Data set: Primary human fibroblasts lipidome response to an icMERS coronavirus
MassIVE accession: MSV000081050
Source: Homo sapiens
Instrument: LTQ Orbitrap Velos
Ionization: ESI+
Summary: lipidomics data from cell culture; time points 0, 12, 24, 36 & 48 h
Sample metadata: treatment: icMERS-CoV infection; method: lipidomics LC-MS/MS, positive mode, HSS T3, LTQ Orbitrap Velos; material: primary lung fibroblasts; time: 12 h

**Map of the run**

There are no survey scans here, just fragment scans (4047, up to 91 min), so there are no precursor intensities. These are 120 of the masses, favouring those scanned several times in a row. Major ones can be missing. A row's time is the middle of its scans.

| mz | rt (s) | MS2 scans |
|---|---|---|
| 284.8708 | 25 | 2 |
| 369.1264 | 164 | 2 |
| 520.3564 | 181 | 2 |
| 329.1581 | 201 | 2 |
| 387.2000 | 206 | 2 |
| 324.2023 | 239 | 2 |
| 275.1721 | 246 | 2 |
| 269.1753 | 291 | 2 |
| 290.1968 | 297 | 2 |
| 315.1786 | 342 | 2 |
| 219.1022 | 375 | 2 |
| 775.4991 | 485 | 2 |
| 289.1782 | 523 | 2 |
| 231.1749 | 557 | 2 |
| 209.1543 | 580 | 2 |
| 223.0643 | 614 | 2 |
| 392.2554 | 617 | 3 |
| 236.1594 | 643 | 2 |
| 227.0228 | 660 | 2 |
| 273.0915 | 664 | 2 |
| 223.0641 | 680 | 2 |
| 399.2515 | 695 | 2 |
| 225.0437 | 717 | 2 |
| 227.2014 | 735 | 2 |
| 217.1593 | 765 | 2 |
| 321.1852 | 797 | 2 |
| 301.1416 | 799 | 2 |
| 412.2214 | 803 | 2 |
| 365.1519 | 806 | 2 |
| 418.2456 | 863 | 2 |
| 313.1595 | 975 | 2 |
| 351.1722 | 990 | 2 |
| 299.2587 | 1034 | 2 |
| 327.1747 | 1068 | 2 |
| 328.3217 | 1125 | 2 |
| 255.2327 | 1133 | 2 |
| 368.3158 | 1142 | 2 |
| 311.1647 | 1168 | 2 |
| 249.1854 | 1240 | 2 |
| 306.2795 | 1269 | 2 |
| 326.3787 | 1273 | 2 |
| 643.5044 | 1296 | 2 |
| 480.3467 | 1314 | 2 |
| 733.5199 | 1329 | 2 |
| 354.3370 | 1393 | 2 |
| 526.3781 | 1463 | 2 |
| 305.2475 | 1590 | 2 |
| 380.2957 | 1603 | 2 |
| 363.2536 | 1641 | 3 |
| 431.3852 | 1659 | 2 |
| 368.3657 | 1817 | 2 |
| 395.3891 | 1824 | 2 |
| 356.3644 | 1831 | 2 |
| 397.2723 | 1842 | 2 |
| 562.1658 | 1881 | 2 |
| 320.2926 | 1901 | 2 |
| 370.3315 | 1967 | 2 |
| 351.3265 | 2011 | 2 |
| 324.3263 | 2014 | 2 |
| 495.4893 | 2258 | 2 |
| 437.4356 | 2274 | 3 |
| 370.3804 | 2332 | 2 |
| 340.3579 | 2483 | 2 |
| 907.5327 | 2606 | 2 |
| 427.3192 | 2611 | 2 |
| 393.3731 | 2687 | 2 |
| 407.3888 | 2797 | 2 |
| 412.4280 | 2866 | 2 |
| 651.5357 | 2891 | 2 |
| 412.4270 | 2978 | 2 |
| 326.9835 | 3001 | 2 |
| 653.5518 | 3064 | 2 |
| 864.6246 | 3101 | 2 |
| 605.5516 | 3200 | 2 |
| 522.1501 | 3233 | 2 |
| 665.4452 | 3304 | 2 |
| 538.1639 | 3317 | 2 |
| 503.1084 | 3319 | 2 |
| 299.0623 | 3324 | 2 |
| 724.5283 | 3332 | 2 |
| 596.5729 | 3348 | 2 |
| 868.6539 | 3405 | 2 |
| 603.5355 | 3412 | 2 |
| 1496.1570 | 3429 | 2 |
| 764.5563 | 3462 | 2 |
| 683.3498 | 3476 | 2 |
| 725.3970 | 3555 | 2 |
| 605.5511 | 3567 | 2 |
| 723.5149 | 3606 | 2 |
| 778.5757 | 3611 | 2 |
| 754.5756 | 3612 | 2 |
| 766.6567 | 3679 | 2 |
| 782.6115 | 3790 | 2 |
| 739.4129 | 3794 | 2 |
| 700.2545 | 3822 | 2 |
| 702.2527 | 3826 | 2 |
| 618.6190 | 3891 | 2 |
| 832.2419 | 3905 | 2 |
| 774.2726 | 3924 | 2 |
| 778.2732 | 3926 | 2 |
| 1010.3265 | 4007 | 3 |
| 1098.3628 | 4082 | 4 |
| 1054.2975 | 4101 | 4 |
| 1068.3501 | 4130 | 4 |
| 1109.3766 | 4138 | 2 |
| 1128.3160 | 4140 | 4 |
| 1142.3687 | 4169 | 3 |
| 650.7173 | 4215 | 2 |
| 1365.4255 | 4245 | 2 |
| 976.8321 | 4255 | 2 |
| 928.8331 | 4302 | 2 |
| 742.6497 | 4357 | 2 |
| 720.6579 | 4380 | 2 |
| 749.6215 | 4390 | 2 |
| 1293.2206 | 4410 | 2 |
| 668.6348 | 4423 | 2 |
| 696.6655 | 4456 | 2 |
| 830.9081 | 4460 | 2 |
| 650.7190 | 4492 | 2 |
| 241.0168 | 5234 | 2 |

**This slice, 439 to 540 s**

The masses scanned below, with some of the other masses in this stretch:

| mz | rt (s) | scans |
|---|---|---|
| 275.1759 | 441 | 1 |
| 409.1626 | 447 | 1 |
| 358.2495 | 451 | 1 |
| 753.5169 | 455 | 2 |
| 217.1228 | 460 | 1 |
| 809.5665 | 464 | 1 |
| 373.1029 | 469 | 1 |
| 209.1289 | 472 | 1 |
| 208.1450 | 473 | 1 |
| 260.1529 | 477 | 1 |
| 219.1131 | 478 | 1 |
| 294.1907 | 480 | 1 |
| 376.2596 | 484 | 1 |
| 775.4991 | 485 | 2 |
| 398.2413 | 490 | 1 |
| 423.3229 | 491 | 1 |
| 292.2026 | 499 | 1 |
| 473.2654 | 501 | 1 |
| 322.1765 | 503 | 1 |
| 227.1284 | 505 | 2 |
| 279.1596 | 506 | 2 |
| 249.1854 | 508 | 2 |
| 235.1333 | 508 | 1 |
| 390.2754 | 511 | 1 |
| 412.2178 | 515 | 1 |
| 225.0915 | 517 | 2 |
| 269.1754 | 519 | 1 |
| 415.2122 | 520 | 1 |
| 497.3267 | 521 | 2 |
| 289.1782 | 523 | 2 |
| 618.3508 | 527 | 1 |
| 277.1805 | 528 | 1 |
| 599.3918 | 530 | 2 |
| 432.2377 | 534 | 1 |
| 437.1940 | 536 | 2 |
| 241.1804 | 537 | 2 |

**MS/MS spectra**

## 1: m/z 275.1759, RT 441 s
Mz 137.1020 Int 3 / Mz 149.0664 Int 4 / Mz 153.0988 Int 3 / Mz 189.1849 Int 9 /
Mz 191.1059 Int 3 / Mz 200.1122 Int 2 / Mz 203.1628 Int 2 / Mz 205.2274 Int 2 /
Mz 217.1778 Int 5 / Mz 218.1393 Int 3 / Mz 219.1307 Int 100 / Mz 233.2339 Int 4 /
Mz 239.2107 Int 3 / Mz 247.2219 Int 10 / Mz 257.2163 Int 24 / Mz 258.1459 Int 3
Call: Ion formula probably C16H23N2O2+. A better scan would help confirm this. Some main peaks are unassigned, so the spectrum may be mixed.

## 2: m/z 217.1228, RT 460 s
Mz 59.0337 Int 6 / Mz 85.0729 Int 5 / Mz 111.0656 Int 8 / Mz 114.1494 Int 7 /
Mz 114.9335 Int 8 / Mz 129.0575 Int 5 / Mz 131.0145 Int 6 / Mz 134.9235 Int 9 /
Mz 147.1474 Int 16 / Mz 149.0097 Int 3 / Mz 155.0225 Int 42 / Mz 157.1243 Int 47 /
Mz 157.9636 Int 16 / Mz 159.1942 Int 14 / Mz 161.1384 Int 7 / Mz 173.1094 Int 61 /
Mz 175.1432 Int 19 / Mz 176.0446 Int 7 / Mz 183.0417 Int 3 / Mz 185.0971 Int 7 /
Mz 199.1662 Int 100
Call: Composition C14H17O2+; not identified further. A better scan would help confirm this. Some main peaks are unassigned, so the spectrum may be mixed.

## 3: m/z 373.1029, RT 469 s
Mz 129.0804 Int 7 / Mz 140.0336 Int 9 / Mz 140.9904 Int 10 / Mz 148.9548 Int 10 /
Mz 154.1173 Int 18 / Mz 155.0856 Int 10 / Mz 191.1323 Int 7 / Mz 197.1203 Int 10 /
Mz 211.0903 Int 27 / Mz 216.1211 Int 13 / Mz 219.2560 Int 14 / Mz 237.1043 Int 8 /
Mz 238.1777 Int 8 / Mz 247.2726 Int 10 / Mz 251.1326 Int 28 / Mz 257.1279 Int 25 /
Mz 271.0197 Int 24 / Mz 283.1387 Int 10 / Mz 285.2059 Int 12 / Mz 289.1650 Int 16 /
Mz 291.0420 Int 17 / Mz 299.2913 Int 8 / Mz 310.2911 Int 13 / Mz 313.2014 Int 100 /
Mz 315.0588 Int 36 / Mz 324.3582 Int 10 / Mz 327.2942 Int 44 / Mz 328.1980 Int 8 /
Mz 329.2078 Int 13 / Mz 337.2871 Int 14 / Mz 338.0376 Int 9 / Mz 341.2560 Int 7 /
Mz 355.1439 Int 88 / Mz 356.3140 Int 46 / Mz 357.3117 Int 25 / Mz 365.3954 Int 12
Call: By mass alone: 155.0856 C12H11+, 140.0336 C6H6NO3+.

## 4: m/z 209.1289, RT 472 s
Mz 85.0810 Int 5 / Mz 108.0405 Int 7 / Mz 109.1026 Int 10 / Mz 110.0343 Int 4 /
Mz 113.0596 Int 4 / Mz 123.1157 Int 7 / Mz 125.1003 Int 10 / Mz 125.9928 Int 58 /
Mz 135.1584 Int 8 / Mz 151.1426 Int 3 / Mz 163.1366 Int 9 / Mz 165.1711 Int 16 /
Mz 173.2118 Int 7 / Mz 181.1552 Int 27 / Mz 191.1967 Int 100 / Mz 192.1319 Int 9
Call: Ion formula probably C11H17N2O2+. Some main peaks are unassigned, so the spectrum may be mixed.

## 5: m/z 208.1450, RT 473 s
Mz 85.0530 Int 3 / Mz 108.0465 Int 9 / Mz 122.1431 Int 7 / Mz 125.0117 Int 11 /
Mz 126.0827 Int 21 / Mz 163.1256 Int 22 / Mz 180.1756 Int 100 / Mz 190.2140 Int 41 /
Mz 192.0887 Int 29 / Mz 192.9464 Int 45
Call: Ion formula probably C11H18N3O+. A better scan would help confirm this. Some main peaks are unassigned, so the spectrum may be mixed.

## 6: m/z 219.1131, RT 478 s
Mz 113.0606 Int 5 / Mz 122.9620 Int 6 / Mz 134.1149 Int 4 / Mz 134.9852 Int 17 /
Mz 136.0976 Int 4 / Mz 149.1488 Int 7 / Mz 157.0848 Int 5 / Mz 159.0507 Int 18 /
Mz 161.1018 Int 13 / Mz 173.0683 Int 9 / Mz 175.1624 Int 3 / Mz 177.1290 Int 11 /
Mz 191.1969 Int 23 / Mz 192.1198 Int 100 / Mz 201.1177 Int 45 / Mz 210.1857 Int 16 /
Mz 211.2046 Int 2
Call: Ion formula probably C12H15N2O2+. A better scan would help confirm this. Some main peaks are unassigned, so the spectrum may be mixed.

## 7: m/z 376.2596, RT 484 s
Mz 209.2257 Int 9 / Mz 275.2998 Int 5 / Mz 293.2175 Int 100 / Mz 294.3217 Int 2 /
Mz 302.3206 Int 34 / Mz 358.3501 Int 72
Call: Ion formula probably C21H34N3O3+. This ion alone may not settle the call.

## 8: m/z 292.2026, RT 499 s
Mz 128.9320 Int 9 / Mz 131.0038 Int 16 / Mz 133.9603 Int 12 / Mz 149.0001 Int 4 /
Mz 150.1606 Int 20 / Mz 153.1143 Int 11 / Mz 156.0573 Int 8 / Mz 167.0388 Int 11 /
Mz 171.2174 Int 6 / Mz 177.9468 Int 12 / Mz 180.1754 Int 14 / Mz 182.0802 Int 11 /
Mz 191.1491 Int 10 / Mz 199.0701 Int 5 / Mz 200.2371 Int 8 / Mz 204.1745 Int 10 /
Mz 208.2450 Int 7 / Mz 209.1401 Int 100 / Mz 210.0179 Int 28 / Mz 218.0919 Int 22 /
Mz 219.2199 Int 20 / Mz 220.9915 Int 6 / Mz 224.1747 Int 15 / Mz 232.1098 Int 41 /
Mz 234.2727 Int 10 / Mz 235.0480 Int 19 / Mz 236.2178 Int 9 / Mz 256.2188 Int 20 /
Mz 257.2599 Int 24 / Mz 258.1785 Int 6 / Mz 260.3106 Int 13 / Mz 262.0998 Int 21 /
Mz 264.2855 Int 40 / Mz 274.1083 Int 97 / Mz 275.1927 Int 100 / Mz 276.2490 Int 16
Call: Composition C16H26N3O2+; not identified further. A better scan would help confirm this. Some main peaks are unassigned, so the spectrum may be mixed.

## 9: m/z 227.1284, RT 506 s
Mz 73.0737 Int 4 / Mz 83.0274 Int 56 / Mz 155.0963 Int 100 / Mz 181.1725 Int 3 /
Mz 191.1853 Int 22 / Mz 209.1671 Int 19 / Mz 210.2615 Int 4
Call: Ion formula probably C12H19O4+. A better scan would help confirm this. Some main peaks are unassigned, so the spectrum may be mixed.

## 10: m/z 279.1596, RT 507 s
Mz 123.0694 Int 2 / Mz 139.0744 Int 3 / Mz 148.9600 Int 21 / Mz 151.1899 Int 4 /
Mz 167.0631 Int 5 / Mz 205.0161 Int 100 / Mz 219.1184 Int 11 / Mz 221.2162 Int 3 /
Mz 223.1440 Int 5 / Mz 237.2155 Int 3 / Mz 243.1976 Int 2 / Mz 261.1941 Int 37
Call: Composition C16H23O4+; not identified further. A better scan would help confirm this. Some main peaks are unassigned, so the spectrum may be mixed.

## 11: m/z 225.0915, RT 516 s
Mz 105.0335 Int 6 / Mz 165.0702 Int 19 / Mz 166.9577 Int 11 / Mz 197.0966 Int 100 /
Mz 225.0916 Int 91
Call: [M+H-H2O]+ of C15H14O3; best candidate, uncertain: methyl 2-hydroxy-2,2-diphenylacetate, COC(=O)C(O)(c1ccccc1)c1ccccc1.
Chance of each structure for C15H14O3 [M+H-H2O]+: methyl 2-hydroxy-2,2-diphenylacetate, COC(=O)C(O)(c1ccccc1)c1ccccc1 0.51 | other 0.49
Annotated peaks: m/z 105.0335 C7H5O+ | m/z 165.0702 C13H9+ (loss of C2H4O2) | m/z 197.0966 C14H13O+ (loss of CO) | m/z 225.0916 precursor

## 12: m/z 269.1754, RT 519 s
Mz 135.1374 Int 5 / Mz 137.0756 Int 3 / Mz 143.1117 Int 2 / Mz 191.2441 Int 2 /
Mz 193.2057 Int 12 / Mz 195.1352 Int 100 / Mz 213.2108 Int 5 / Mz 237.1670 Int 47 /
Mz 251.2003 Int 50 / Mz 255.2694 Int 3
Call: Composition C15H25O4+; not identified further. A better scan would help confirm this. Some main peaks are unassigned, so the spectrum may be mixed.

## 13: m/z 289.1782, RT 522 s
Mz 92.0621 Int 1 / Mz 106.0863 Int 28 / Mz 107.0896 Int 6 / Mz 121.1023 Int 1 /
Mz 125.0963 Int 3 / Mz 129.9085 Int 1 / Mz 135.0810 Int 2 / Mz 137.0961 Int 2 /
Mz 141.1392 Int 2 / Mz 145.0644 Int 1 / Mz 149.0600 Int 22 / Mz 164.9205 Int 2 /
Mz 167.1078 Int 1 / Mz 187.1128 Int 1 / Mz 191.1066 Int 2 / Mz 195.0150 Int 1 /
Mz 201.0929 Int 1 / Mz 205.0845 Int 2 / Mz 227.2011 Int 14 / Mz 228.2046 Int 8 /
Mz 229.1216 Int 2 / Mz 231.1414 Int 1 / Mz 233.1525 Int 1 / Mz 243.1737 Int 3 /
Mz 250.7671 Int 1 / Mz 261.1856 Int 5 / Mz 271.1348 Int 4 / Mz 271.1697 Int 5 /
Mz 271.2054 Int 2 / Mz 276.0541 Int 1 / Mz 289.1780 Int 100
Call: Losses from the precursor: CH2O2 to 243.1737. By mass alone: 141.1392 C8H17N2+, 137.0961 C9H13O+, 135.0810 C9H11O+, 125.0963 C8H13O+.

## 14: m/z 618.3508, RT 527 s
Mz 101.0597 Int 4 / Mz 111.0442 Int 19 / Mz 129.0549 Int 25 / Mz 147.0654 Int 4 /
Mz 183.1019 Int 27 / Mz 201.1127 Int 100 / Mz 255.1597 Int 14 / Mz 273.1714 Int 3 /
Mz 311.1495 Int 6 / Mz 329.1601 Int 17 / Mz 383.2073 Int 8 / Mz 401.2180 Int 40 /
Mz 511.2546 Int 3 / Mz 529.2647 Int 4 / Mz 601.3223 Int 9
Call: [M+NH4]+ of C30H48O12, probably (AA-BD)3 cyclic, O=C1CCCCC(=O)OCCCCOC(=O)CCCCC(=O)OCCCCOC(=O)CCCCC(=O)OCCCCO1. Likely class: Carboxylic acids and derivatives.
Chance of each structure for C30H48O12 [M+NH4]+: (AA-BD)3 cyclic, O=C1CCCCC(=O)OCCCCOC(=O)CCCCC(=O)OCCCCOC(=O)CCCCC(=O)OCCCCO1 0.82 | other 0.18
Annotated peaks: m/z 101.0597 C5H9O2+ | m/z 111.0442 C6H7O2+ | m/z 129.0549 C6H9O3+ | m/z 147.0654 C6H11O4+ | m/z 183.1019 C10H15O3+ | m/z 201.1127 C10H17O4+ | m/z 255.1597 C14H23O4+ | m/z 311.1495 C16H23O6+ | m/z 329.1601 C16H25O7+ | m/z 383.2073 C20H31O7+ | m/z 401.2180 C20H33O8+ | m/z 601.3223 C30H49O12+ (loss of NH3)

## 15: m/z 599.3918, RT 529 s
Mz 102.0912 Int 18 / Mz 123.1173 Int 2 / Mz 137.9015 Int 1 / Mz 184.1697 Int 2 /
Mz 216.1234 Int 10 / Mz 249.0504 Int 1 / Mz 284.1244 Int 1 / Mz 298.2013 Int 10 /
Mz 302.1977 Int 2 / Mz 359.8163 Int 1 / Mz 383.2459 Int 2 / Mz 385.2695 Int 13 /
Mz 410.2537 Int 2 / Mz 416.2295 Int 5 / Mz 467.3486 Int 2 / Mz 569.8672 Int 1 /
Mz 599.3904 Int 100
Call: Candidate ion formulas, none certain: C31H55N2O9+ 0.19. By mass alone: 123.1173 C9H15+.

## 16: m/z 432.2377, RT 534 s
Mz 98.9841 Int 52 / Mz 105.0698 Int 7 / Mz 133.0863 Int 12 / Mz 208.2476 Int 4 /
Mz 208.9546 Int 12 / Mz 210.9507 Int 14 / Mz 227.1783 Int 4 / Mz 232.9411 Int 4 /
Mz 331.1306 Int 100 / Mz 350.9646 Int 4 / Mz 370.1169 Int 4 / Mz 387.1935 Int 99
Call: By mass alone: 133.0863 C6H13O3+, 105.0698 C8H9+.

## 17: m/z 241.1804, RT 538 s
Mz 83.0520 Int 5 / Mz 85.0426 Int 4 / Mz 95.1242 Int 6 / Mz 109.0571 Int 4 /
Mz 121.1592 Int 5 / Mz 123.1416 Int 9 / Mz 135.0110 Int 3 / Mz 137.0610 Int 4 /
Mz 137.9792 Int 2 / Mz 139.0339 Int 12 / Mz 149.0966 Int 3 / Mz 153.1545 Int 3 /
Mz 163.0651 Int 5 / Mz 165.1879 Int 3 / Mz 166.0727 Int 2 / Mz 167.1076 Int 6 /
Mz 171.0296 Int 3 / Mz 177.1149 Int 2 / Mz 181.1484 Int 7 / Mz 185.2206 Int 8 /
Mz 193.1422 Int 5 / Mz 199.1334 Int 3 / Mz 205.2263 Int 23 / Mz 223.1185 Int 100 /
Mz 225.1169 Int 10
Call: Composition C14H25O3+; not identified further. A better scan would help confirm this. Some main peaks are unassigned, so the spectrum may be mixed.

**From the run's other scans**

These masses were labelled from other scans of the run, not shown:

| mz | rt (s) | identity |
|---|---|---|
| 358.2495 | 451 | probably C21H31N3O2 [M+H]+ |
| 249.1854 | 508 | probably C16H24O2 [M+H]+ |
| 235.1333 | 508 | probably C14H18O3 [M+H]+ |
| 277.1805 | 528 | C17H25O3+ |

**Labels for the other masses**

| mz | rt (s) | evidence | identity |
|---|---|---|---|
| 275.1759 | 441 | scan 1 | tentatively C16H23N2O2+ (the spectrum may be mixed) |
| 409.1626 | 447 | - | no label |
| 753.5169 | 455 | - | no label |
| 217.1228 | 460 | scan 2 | probably C14H17O2+ (the spectrum may be mixed) |
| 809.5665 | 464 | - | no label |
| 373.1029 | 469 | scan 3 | no label |
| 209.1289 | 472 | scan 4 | tentatively C11H17N2O2+ (the spectrum may be mixed) |
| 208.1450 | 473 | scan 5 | tentatively C11H18N3O+ (the spectrum may be mixed) |
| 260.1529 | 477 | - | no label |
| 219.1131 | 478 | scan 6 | tentatively C12H15N2O2+ (the spectrum may be mixed) |
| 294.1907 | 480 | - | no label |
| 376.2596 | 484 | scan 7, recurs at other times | tentatively C21H34N3O3+ (perhaps background, or a peak's tail) |
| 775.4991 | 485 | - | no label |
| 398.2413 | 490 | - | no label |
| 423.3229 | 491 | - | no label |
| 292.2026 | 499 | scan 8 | probably C16H26N3O2+ (the spectrum may be mixed) |
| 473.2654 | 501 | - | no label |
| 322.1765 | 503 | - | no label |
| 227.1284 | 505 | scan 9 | tentatively C12H19O4+ (the spectrum may be mixed) |
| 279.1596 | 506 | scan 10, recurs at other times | probably C16H23O4+ (the spectrum may be mixed) (perhaps background, or a peak's tail) |
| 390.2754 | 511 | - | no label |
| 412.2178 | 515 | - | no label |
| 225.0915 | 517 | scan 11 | tentatively methyl 2-hydroxy-2,2-diphenylacetate, C15H14O3 [M+H-H2O]+ |
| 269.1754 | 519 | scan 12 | probably C15H25O4+ (the spectrum may be mixed) |
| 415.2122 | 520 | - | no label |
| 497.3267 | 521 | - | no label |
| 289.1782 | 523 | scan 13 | no label |
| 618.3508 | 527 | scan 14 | likely (AA-BD)3 cyclic, C30H48O12 [M+NH4]+, usually a lab contaminant |
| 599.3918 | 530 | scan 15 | no label |
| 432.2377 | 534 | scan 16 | no label |
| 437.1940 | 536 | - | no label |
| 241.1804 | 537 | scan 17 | probably C14H25O3+ (the spectrum may be mixed) |